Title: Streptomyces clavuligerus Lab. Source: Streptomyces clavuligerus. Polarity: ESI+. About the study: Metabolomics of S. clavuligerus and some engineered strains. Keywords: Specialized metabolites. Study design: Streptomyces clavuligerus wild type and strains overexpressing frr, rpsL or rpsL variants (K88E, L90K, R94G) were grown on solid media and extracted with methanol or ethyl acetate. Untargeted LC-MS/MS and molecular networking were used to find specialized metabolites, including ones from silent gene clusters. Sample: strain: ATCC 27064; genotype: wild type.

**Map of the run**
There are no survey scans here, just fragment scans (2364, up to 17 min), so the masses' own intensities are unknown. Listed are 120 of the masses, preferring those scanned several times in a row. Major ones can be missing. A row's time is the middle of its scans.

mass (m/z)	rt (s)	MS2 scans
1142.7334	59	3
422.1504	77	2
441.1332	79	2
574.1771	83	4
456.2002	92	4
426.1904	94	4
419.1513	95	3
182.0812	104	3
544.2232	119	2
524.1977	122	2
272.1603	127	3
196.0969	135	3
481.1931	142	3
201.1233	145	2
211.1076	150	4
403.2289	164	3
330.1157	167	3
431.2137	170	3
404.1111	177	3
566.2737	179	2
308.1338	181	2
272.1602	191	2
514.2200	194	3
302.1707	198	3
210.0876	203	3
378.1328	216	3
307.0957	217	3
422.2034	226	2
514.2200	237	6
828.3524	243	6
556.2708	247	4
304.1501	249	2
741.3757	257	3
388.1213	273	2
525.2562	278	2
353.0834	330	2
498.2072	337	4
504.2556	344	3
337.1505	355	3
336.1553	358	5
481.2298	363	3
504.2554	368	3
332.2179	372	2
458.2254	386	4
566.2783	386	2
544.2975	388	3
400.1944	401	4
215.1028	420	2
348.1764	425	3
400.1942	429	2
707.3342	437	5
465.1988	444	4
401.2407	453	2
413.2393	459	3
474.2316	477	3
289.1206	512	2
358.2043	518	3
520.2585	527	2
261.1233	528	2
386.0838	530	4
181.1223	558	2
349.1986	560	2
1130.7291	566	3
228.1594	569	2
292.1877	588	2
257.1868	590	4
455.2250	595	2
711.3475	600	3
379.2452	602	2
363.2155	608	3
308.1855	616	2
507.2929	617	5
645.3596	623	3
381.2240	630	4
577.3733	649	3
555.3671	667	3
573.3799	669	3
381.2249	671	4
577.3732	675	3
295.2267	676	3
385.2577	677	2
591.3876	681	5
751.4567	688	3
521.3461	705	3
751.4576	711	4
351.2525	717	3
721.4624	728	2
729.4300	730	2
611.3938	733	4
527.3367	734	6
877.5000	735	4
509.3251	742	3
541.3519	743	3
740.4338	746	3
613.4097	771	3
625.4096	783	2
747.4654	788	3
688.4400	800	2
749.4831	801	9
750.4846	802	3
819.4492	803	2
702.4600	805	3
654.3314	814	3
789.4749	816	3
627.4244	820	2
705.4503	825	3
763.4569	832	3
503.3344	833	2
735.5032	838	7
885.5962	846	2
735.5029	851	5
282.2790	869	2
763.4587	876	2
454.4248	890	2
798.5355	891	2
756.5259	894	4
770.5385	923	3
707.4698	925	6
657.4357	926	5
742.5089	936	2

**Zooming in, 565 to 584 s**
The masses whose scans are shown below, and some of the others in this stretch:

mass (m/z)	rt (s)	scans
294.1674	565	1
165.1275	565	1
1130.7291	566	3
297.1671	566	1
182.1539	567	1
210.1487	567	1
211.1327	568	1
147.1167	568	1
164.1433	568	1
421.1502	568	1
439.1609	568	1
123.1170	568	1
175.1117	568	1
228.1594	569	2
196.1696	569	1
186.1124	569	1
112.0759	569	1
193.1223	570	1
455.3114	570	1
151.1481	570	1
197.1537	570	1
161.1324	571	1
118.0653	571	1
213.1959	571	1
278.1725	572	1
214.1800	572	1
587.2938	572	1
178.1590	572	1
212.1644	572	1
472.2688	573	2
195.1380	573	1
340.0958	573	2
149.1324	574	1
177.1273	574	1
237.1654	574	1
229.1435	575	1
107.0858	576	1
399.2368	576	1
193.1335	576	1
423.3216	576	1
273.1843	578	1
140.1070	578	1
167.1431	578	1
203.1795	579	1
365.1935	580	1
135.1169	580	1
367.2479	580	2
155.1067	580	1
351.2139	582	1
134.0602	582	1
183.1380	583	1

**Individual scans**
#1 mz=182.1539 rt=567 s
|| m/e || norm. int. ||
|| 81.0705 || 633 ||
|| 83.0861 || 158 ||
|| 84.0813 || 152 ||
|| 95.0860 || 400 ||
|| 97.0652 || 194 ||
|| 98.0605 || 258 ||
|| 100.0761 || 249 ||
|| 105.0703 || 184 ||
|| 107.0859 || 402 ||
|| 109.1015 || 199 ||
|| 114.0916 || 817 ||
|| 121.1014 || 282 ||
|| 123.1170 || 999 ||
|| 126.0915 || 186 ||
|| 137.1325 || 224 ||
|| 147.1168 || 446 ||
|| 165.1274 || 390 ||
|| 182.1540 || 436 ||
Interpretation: Ion formula C11H20NO+; adduct and structure open.
Assigned peaks: 81.0705: C6H9+ (loss of C5H11NO); 83.0861: C6H11+ (loss of C5H9NO); 84.0813: C5H10N+ (loss of C6H10O); 95.0860: C7H11+ (loss of C4H9NO); 97.0652: C6H9O+ (loss of C5H11N); 98.0605: C5H8NO+ (loss of C6H12); 100.0761: C5H10NO+ (loss of C6H10); 105.0703: C8H9+; 107.0859: C8H11+ (loss of C3H9NO); 109.1015: C8H13+ (loss of C3H7NO); 114.0916: C6H12NO+ (loss of C5H8); 121.1014: C9H13+ (loss of C2H7NO); 123.1170: C9H15+ (loss of C2H5NO); 126.0915: C7H12NO+ (loss of C4H8); 137.1325: C10H17+ (loss of CH3NO); 147.1168: C11H15+ (loss of H2O + NH3); 165.1274: C11H17O+ (loss of NH3); 182.1540: C11H20NO+ (precursor)

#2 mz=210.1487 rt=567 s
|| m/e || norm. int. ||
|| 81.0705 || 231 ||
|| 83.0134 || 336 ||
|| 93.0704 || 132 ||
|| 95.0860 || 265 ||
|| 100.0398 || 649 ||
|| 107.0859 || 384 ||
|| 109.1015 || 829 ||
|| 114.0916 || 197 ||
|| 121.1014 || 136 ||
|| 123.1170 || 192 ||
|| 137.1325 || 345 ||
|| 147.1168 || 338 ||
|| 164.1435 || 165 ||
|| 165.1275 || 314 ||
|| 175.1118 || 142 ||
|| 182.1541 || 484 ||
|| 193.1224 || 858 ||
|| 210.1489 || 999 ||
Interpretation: Ion formula C12H20NO2+; adduct and structure open.
Assigned peaks: 81.0705: C6H9+ (loss of C6H11NO2); 83.0134: C4H3O2+ (loss of C8H17N); 93.0704: C7H9+ (loss of C5H11NO2); 95.0860: C7H11+ (loss of C5H9NO2); 100.0398: C4H6NO2+ (loss of C8H14); 107.0859: C8H11+ (loss of C4H9NO2); 109.1015: C8H13+ (loss of C4H7NO2); 114.0916: C6H12NO+ (loss of C6H8O); 121.1014: C9H13+ (loss of C3H7NO2); 123.1170: C9H15+ (loss of C3H5NO2); 137.1325: C10H17+ (loss of C2H3NO2); 147.1168: C11H15+ (loss of CH5NO2); 164.1435: C11H18N+ (loss of CH2O2); 165.1275: C11H17O+ (loss of CH3NO); 175.1118: C12H15O+ (loss of H2O + NH3); 182.1541: C11H20NO+ (loss of CO); 193.1224: C12H17O2+ (loss of NH3); 210.1489: C12H20NO2+ (precursor)

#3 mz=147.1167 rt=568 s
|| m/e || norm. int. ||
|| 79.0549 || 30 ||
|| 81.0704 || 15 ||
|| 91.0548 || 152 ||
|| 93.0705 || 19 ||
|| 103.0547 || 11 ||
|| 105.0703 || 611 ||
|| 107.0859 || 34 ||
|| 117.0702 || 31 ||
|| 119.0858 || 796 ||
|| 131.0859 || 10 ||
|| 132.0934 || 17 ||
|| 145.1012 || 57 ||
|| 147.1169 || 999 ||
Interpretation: Ion formula C11H15+; adduct and structure open.
Assigned peaks: 91.0548: C7H7+ (loss of C4H8); 105.0703: C8H9+ (loss of C3H6); 107.0859: C8H11+ (loss of C3H4); 119.0858: C9H11+ (loss of C2H4); 147.1169: C11H15+ (precursor)

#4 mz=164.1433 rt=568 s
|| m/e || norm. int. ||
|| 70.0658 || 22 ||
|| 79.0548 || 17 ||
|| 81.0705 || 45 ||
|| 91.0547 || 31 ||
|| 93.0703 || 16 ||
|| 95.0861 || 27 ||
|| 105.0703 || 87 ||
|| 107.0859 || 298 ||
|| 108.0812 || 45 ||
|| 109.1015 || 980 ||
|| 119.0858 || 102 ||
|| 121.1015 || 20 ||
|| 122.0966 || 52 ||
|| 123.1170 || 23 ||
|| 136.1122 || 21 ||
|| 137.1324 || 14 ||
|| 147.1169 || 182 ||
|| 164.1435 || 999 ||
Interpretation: Ion formula C11H18N+; adduct and structure open.
Assigned peaks: 81.0705: C6H9+ (loss of C5H9N); 105.0703: C8H9+ (loss of C3H9N); 107.0859: C8H11+ (loss of C3H7N); 108.0812: C7H10N+ (loss of C4H8); 109.1015: C8H13+ (loss of C3H5N); 119.0858: C9H11+ (loss of C2H7N); 122.0966: C8H12N+ (loss of C3H6); 147.1169: C11H15+ (loss of NH3); 164.1435: C11H18N+ (precursor)

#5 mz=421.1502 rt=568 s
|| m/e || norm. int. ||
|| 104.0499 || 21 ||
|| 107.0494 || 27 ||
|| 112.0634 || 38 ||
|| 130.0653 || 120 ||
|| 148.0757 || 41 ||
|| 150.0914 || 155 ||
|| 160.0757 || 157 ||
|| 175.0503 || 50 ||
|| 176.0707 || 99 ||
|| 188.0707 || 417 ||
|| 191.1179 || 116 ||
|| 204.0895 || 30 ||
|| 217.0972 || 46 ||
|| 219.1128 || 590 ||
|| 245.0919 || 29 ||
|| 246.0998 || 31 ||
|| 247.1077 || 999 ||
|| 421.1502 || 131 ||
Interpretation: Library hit: CN1C(=O)C(Cc2c[nH]c3cccc([N+](=O)[O-])c23)N(C)C(=O)C1=Cc1cccc(O)c1; C22H20N4O5; [M+H]+.
Assigned peaks: 104.0499: C7H6N+; 107.0494: C7H7O+; 130.0653: C9H8N+ indolylmethyl (quinolinium); 148.0757: C9H10NO+; 150.0914: C9H12NO+; 160.0757: C10H10NO+; 175.0503: C9H7N2O2+; 176.0707: C10H10NO2+; 188.0707: C11H10NO2+; 191.1179: C11H15N2O+; 217.0972: C12H13N2O2+; 219.1128: C12H15N2O2+; 245.0919: C13H13N2O3+ (loss of C9H8N2O2); 247.1077: C13H15N2O3+ (loss of C9H6N2O2); 421.1502: C22H21N4O5+ (precursor)

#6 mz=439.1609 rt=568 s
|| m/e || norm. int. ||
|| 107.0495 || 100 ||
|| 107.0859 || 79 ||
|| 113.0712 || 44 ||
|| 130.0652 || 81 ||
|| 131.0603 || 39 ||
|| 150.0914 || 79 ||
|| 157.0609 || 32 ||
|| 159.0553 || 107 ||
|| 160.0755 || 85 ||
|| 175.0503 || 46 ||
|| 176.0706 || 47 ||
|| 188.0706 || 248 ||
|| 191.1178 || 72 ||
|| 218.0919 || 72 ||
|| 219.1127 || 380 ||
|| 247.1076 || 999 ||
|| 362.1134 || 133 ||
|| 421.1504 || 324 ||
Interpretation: Tentatively O-thaxtomin A, CN1C(=O)C(O)(Cc2ccccc2O)N(C)C(=O)C1Cc1c[nH]c2cccc([N+](=O)[O-])c12 or a related isomer (C22H22N4O6, [M+H]+). Likely class: Carboxylic acids and derivatives.
Assigned peaks: 107.0495: C7H7O+; 107.0859: C8H11+; 113.0712: C5H9N2O+; 130.0652: C9H8N+; 150.0914: C9H12NO+; 159.0553: C9H7N2O+; 160.0755: C10H10NO+; 175.0503: C9H7N2O2+; 176.0706: C10H10NO2+; 188.0706: C11H10NO2+; 191.1178: C11H15N2O+; 218.0919: C11H12N3O2+; 219.1127: C12H15N2O2+; 247.1076: C13H15N2O3+ (loss of C9H8N2O3); 362.1134: C20H16N3O4+ (loss of C2H7NO2); 421.1504: C22H21N4O5+ (loss of H2O)

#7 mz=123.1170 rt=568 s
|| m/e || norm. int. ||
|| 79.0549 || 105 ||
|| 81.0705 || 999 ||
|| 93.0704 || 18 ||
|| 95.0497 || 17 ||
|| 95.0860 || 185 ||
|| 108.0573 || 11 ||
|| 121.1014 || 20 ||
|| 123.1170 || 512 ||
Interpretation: Ion formula C9H15+; adduct and structure open.
Assigned peaks: 79.0549: C6H7+ (loss of C3H8); 81.0705: C6H9+ (loss of C3H6); 95.0860: C7H11+ (loss of C2H4); 123.1170: C9H15+ (precursor)

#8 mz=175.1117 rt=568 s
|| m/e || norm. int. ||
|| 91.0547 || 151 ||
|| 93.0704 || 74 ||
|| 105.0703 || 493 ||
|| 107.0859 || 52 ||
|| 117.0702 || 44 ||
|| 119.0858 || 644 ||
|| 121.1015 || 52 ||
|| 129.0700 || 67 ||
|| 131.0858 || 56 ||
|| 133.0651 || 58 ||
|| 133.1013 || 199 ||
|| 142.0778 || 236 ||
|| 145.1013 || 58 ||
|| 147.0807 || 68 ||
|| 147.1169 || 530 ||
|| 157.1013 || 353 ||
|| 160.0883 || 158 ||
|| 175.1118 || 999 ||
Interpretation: Ion formula C12H15O+; adduct and structure open.
Assigned peaks: 91.0547: C7H7+ (loss of C5H8O); 93.0704: C7H9+ (loss of C5H6O); 105.0703: C8H9+ (loss of C4H6O); 107.0859: C8H11+ (loss of C4H4O); 117.0702: C9H9+ (loss of C3H6O); 119.0858: C9H11+ (loss of C3H4O); 121.1015: C9H13+ (loss of C3H2O); 129.0700: C10H9+ (loss of C2H6O); 131.0858: C10H11+ (loss of C2H4O); 133.0651: C9H9O+ (loss of C3H6); 133.1013: C10H13+ (loss of C2H2O); 142.0778: C11H10+•; 145.1013: C11H13+ (loss of CH2O); 147.0807: C10H11O+ (loss of C2H4); 147.1169: C11H15+ (loss of CO); 157.1013: C12H13+ (loss of H2O); 160.0883: C11H12O+•; 175.1118: C12H15O+ (precursor)

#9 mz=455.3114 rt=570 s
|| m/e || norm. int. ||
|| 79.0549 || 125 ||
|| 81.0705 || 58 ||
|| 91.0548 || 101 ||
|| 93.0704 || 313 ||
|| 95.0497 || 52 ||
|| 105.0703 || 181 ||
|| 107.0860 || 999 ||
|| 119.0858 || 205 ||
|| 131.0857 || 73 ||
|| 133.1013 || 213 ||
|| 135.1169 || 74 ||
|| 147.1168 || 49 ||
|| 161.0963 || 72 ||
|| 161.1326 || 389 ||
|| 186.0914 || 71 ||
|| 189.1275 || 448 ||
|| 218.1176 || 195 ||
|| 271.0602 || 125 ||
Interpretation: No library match. Formula candidates: C24H43N2O6+, score 0.68. Assuming C24H43N2O6+: peaks explained: 218.1176 C13H16NO2+, 189.1275 C13H17O+, 186.0914 C12H12NO+, 161.1326 C12H17+, 161.0963 C11H13O+, 147.1168 C11H15+, 135.1169 C10H15+, 133.1013 C10H13+, 131.0857 C10H11+, 119.0858 C9H11+, 107.0860 C8H11+, 105.0703 C8H9+, 95.0497 C6H7O+, 93.0704 C7H9+, 91.0548 C7H7+, 81.0705 C6H9+, 79.0549 C6H7+.

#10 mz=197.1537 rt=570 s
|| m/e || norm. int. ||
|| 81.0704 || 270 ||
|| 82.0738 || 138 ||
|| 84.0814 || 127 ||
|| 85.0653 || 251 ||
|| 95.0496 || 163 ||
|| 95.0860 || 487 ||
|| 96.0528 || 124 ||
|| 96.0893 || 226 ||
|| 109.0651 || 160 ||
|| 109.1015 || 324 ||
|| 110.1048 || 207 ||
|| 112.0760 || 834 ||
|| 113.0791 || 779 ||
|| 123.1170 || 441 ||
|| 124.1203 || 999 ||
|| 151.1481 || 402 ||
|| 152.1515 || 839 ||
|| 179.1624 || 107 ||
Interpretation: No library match. No confident formula. Neutral losses: CH2O2 to 151.1481. By mass alone: 151.1481 C11H19+, 123.1170 C9H15+, 109.1015 C8H13+, 109.0651 C7H9O+, 95.0860 C7H11+, 95.0496 C6H7O+, 85.0653 C5H9O+, 81.0704 C6H9+.

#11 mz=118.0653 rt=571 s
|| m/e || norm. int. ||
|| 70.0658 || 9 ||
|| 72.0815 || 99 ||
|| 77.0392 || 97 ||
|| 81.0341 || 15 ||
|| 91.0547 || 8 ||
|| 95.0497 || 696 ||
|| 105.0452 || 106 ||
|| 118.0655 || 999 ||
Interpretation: Ion formula probably C8H8N+.

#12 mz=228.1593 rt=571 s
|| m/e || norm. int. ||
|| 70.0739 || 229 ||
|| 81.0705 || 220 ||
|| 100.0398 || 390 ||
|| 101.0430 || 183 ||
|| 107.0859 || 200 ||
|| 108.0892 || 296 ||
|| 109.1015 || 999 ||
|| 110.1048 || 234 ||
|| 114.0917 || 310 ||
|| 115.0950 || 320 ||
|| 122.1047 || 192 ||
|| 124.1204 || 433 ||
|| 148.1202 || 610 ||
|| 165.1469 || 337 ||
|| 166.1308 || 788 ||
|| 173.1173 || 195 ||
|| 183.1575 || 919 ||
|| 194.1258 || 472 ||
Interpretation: Ion formula probably C12H22NO3+. Much of the strong signal is not assigned to this ion.

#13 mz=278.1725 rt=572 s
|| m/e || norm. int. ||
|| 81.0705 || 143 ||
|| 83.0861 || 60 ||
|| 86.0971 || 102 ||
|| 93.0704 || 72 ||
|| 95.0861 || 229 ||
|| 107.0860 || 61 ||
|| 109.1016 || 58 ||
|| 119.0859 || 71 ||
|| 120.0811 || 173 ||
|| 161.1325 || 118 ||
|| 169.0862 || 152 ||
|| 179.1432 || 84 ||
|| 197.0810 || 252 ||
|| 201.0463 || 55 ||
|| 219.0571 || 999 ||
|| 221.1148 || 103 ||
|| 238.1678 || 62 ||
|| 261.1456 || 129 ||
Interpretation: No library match. No confident formula. Neutral losses: NH3 to 261.1456. By mass alone: 169.0862 C9H13O3+, 109.1016 C8H13+, 107.0860 C8H11+, 95.0861 C7H11+, 93.0704 C7H9+, 83.0861 C6H11+.

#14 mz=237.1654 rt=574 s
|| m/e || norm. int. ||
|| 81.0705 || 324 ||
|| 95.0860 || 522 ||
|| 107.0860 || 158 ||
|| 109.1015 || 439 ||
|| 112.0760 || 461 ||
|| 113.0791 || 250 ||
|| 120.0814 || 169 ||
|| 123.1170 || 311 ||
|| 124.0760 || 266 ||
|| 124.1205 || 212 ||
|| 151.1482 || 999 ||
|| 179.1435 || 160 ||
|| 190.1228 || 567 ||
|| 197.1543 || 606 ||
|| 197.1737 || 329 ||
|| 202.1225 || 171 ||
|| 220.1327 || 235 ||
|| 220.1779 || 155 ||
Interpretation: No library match. No confident formula. By mass alone: 151.1482 C11H19+, 123.1170 C9H15+, 107.0860 C8H11+.

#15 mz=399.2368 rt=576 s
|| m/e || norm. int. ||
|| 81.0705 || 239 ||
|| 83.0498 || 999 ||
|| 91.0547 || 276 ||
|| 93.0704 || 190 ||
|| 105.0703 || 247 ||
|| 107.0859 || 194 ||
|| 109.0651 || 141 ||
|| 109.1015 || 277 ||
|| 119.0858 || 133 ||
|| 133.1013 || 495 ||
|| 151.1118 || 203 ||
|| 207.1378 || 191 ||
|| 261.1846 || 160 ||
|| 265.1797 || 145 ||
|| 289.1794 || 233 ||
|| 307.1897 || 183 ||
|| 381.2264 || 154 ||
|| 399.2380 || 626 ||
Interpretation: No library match. No confident formula. Neutral losses: H2O to 381.2264. By mass alone: 151.1118 C10H15O+, 133.1013 C10H13+, 119.0858 C9H11+, 109.1015 C8H13+, 109.0651 C7H9O+, 107.0859 C8H11+, 105.0703 C8H9+, 93.0704 C7H9+, 91.0547 C7H7+.

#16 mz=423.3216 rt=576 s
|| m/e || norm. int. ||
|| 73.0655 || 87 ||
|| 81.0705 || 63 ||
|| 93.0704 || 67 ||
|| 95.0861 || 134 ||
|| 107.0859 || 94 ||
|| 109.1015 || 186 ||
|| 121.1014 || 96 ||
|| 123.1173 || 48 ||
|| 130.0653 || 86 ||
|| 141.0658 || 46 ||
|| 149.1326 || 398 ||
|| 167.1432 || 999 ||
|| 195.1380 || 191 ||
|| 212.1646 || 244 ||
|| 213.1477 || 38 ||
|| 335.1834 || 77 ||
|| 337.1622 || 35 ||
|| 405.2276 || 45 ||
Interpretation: Ion formula probably C24H43N2O4+.
Assigned peaks: 73.0655: C4H9O+; 81.0705: C6H9+; 93.0704: C7H9+; 95.0861: C7H11+; 107.0859: C8H11+; 109.1015: C8H13+; 121.1014: C9H13+; 123.1173: C9H15+; 130.0653: C9H8N+; 141.0658: C6H9N2O2+; 149.1326: C11H17+; 167.1432: C11H19O+; 195.1380: C12H19O2+; 212.1646: C12H22NO2+

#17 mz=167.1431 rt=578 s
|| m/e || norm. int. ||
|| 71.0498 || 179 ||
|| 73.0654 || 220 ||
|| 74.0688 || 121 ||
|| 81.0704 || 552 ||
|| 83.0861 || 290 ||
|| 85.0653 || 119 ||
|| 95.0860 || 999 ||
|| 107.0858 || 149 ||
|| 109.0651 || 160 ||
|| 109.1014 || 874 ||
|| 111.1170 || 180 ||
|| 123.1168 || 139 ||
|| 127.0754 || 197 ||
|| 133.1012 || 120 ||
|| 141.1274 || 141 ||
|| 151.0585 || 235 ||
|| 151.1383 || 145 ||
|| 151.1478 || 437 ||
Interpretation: Ion formula C11H19O+; adduct and structure open.
Assigned peaks: 71.0498: C4H7O+ (loss of C7H12); 73.0654: C4H9O+ (loss of C7H10); 81.0704: C6H9+ (loss of C5H10O); 83.0861: C6H11+ (loss of C5H8O); 85.0653: C5H9O+ (loss of C6H10); 95.0860: C7H11+ (loss of C4H8O); 107.0858: C8H11+ (loss of C3H8O); 109.0651: C7H9O+ (loss of C4H10); 109.1014: C8H13+ (loss of C3H6O); 111.1170: C8H15+ (loss of C3H4O); 123.1168: C9H15+ (loss of C2H4O); 133.1012: C10H13+; 141.1274: C9H17O+ (loss of C2H2)

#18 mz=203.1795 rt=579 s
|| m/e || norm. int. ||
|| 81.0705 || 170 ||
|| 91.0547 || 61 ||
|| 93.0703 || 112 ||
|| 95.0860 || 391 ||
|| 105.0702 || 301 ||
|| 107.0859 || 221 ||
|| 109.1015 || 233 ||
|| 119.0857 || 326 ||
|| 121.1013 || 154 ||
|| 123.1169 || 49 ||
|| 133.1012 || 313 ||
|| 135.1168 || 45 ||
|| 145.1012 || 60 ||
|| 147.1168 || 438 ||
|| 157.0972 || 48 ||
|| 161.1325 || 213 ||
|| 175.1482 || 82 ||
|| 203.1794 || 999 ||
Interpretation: Ion formula C15H23+; adduct and structure open.
Assigned peaks: 81.0705: C6H9+ (loss of C9H14); 91.0547: C7H7+ (loss of C8H16); 93.0703: C7H9+ (loss of C8H14); 95.0860: C7H11+ (loss of C8H12); 105.0702: C8H9+ (loss of C7H14); 107.0859: C8H11+ (loss of C7H12); 109.1015: C8H13+ (loss of C7H10); 119.0857: C9H11+ (loss of C6H12); 121.1013: C9H13+ (loss of C6H10); 123.1169: C9H15+ (loss of C6H8); 133.1012: C10H13+ (loss of C5H10); 135.1168: C10H15+ (loss of C5H8); 145.1012: C11H13+ (loss of C4H10); 147.1168: C11H15+ (loss of C4H8); 161.1325: C12H17+ (loss of C3H6); 175.1482: C13H19+ (loss of C2H4); 203.1794: C15H23+ (precursor)

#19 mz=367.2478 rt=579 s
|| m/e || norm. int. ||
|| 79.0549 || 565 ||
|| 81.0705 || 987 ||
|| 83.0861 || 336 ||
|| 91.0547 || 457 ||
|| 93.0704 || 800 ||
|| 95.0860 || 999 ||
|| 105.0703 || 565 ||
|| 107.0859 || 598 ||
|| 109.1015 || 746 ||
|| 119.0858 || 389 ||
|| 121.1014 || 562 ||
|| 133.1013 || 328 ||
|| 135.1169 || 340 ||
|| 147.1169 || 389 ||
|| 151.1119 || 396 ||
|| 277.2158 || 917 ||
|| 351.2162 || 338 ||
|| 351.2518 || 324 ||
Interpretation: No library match. No confident formula. By mass alone: 151.1119 C10H15O+, 147.1169 C11H15+, 135.1169 C10H15+, 133.1013 C10H13+, 121.1014 C9H13+, 119.0858 C9H11+, 109.1015 C8H13+, 107.0859 C8H11+, 105.0703 C8H9+, 95.0860 C7H11+, 93.0704 C7H9+, 91.0547 C7H7+, 83.0861 C6H11+.

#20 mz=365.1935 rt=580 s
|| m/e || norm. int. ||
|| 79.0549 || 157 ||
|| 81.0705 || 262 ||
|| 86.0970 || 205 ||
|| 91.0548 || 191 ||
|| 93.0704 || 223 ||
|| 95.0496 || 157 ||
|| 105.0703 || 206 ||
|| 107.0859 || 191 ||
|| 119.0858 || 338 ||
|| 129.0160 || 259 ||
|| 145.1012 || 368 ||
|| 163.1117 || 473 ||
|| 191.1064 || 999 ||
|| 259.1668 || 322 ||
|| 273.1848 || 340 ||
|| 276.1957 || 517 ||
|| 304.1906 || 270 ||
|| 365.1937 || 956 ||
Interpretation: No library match. No confident formula. By mass alone: 163.1117 C11H15O+, 145.1012 C11H13+, 119.0858 C9H11+, 107.0859 C8H11+, 105.0703 C8H9+, 95.0496 C6H7O+, 93.0704 C7H9+, 91.0548 C7H7+, 86.0970 C5H12N+.

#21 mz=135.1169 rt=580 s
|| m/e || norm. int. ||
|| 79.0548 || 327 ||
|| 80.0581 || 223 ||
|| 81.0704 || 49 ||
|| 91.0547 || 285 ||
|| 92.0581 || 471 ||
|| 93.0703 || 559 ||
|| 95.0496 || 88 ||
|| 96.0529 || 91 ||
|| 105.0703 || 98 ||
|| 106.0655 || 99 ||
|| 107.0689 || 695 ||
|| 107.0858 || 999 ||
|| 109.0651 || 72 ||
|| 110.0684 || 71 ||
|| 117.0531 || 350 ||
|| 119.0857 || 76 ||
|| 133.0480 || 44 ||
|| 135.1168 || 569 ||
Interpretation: Ion formula C10H15+; adduct and structure open.
Assigned peaks: 79.0548: C6H7+ (loss of C4H8); 81.0704: C6H9+ (loss of C4H6); 91.0547: C7H7+ (loss of C3H8); 93.0703: C7H9+ (loss of C3H6); 105.0703: C8H9+ (loss of C2H6); 107.0858: C8H11+ (loss of C2H4); 119.0857: C9H11+ (loss of CH4); 135.1168: C10H15+ (precursor)

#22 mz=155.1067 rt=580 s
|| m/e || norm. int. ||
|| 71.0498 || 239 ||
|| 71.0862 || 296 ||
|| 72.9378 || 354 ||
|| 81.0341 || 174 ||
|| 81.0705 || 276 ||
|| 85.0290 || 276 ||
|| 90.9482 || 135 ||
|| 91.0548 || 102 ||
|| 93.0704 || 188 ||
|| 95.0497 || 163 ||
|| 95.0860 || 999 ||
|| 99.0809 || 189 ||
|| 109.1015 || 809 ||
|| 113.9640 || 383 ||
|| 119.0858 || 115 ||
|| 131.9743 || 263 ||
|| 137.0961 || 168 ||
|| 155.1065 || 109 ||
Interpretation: Ion formula C9H15O2+; adduct and structure open.
Assigned peaks: 71.0498: C4H7O+ (loss of C5H8O); 71.0862: C5H11+ (loss of C4H4O2); 81.0341: C5H5O+ (loss of C4H10O); 81.0705: C6H9+ (loss of C3H6O2); 85.0290: C4H5O2+ (loss of C5H10); 91.0548: C7H7+; 93.0704: C7H9+ (loss of C2H6O2); 95.0497: C6H7O+ (loss of C3H8O); 95.0860: C7H11+ (loss of C2H4O2); 99.0809: C6H11O+ (loss of C3H4O); 109.1015: C8H13+ (loss of CH2O2); 119.0858: C9H11+ (loss of 2 H2O); 137.0961: C9H13O+ (loss of H2O); 155.1065: C9H15O2+ (precursor)
Possible structures (probability): 5-pentyl-3H-furan-2-one, CCCCCC1=CCC(=O)O1 as [M+H]+ (10%); 4-oxononanoic acid, CCCCCC(=O)CCC(=O)O as [M+H-H2O]+ (6%); something else (84%)

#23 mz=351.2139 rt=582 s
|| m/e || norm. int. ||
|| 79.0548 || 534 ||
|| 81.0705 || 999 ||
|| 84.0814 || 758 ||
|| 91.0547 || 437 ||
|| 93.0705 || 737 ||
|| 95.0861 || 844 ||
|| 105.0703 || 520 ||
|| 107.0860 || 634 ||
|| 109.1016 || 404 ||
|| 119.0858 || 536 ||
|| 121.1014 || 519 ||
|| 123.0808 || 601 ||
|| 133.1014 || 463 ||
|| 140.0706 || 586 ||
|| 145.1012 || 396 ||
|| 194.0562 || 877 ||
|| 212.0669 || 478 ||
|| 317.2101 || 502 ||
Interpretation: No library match. No confident formula. By mass alone: 145.1012 C11H13+, 140.0706 C7H10NO2+, 133.1014 C10H13+, 123.0808 C8H11O+, 121.1014 C9H13+, 119.0858 C9H11+, 109.1016 C8H13+, 107.0860 C8H11+, 105.0703 C8H9+, 95.0861 C7H11+, 93.0705 C7H9+, 91.0547 C7H7+.

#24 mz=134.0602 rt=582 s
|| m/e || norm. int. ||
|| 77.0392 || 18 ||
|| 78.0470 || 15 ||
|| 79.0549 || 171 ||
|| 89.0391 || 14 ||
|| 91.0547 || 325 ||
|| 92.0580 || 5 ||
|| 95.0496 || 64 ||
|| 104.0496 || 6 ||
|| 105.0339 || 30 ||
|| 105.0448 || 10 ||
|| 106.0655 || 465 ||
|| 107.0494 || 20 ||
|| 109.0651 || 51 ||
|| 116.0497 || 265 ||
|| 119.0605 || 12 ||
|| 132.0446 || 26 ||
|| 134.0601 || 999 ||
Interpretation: Ion formula C8H8NO+; adduct and structure open.
Assigned peaks: 79.0549: C6H7+ (loss of C2HNO); 91.0547: C7H7+ (loss of HNCO); 95.0496: C6H7O+ (loss of C2HN); 105.0339: C7H5O+ (loss of CH3N); 106.0655: C7H8N+ (loss of CO); 107.0494: C7H7O+ (loss of HCN); 116.0497: C8H6N+ (loss of H2O); 134.0601: C8H8NO+ (precursor)
Possible structures (probability): Isoindolin-1-one, OC1=NCc2ccccc21 as [M+H]+ (24%); 2-Oxindole, O=C1Cc2ccccc2N1 as [M+H]+ (7%); N-Methylanthranilic Acid, CNc1ccccc1C(=O)O as [M+H-H2O]+ (5%); something else (64%)

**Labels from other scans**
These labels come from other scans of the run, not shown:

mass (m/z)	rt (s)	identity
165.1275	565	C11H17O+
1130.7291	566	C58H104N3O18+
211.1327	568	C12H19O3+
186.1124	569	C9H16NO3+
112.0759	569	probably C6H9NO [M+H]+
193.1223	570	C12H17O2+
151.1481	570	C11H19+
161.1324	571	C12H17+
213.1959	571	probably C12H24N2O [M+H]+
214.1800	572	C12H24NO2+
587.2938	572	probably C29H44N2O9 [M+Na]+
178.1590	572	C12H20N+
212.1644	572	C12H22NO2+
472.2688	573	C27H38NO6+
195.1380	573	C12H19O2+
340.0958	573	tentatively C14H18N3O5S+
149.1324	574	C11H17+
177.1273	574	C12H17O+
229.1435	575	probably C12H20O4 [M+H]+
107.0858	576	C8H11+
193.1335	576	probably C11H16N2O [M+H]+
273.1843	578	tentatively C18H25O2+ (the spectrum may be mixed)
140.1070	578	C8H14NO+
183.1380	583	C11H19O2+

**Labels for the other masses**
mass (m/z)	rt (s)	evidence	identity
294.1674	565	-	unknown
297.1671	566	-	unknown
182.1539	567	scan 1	C11H20NO+
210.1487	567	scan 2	C12H20NO2+
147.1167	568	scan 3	C11H15+
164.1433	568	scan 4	C11H18N+
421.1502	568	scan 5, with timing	putatively CN1C(=O)C(Cc2c[nH]c3cccc([N+](=O)[O-])c23)N(C)C(=O)C1=Cc1cccc(O)c1, C22H20N4O5 [M+H]+, though it may just be [M+H-H2O]+ of the molecule that gives 439.1609 (tentatively O-thaxtomin A or an isomer)
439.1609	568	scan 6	tentatively O-thaxtomin A or an isomer, C22H22N4O6 [M+H]+
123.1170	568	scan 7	C9H15+
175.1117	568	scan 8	C12H15O+
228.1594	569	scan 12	tentatively C12H22NO3+ (the spectrum may be mixed)
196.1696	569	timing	probably [M+H-NH3]+ of the molecule that gives 213.1959 (C12H24N2O)
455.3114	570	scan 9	unknown
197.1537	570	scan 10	unknown
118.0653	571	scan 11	tentatively C8H8N+
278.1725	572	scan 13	unknown
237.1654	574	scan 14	unknown
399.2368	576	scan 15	unknown
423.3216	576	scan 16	tentatively C24H43N2O4+
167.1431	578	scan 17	C11H19O+
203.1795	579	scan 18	C15H23+
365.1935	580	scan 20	unknown
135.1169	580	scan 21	C10H15+
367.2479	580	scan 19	unknown
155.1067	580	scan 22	C9H15O2+
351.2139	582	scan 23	unknown
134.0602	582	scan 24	C8H8NO+

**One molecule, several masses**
- At 571 s, 2 masses probably come from one molecule, C12H24N2O: 213.1959 [M+H]+ and 196.1696 [M+H-NH3]+.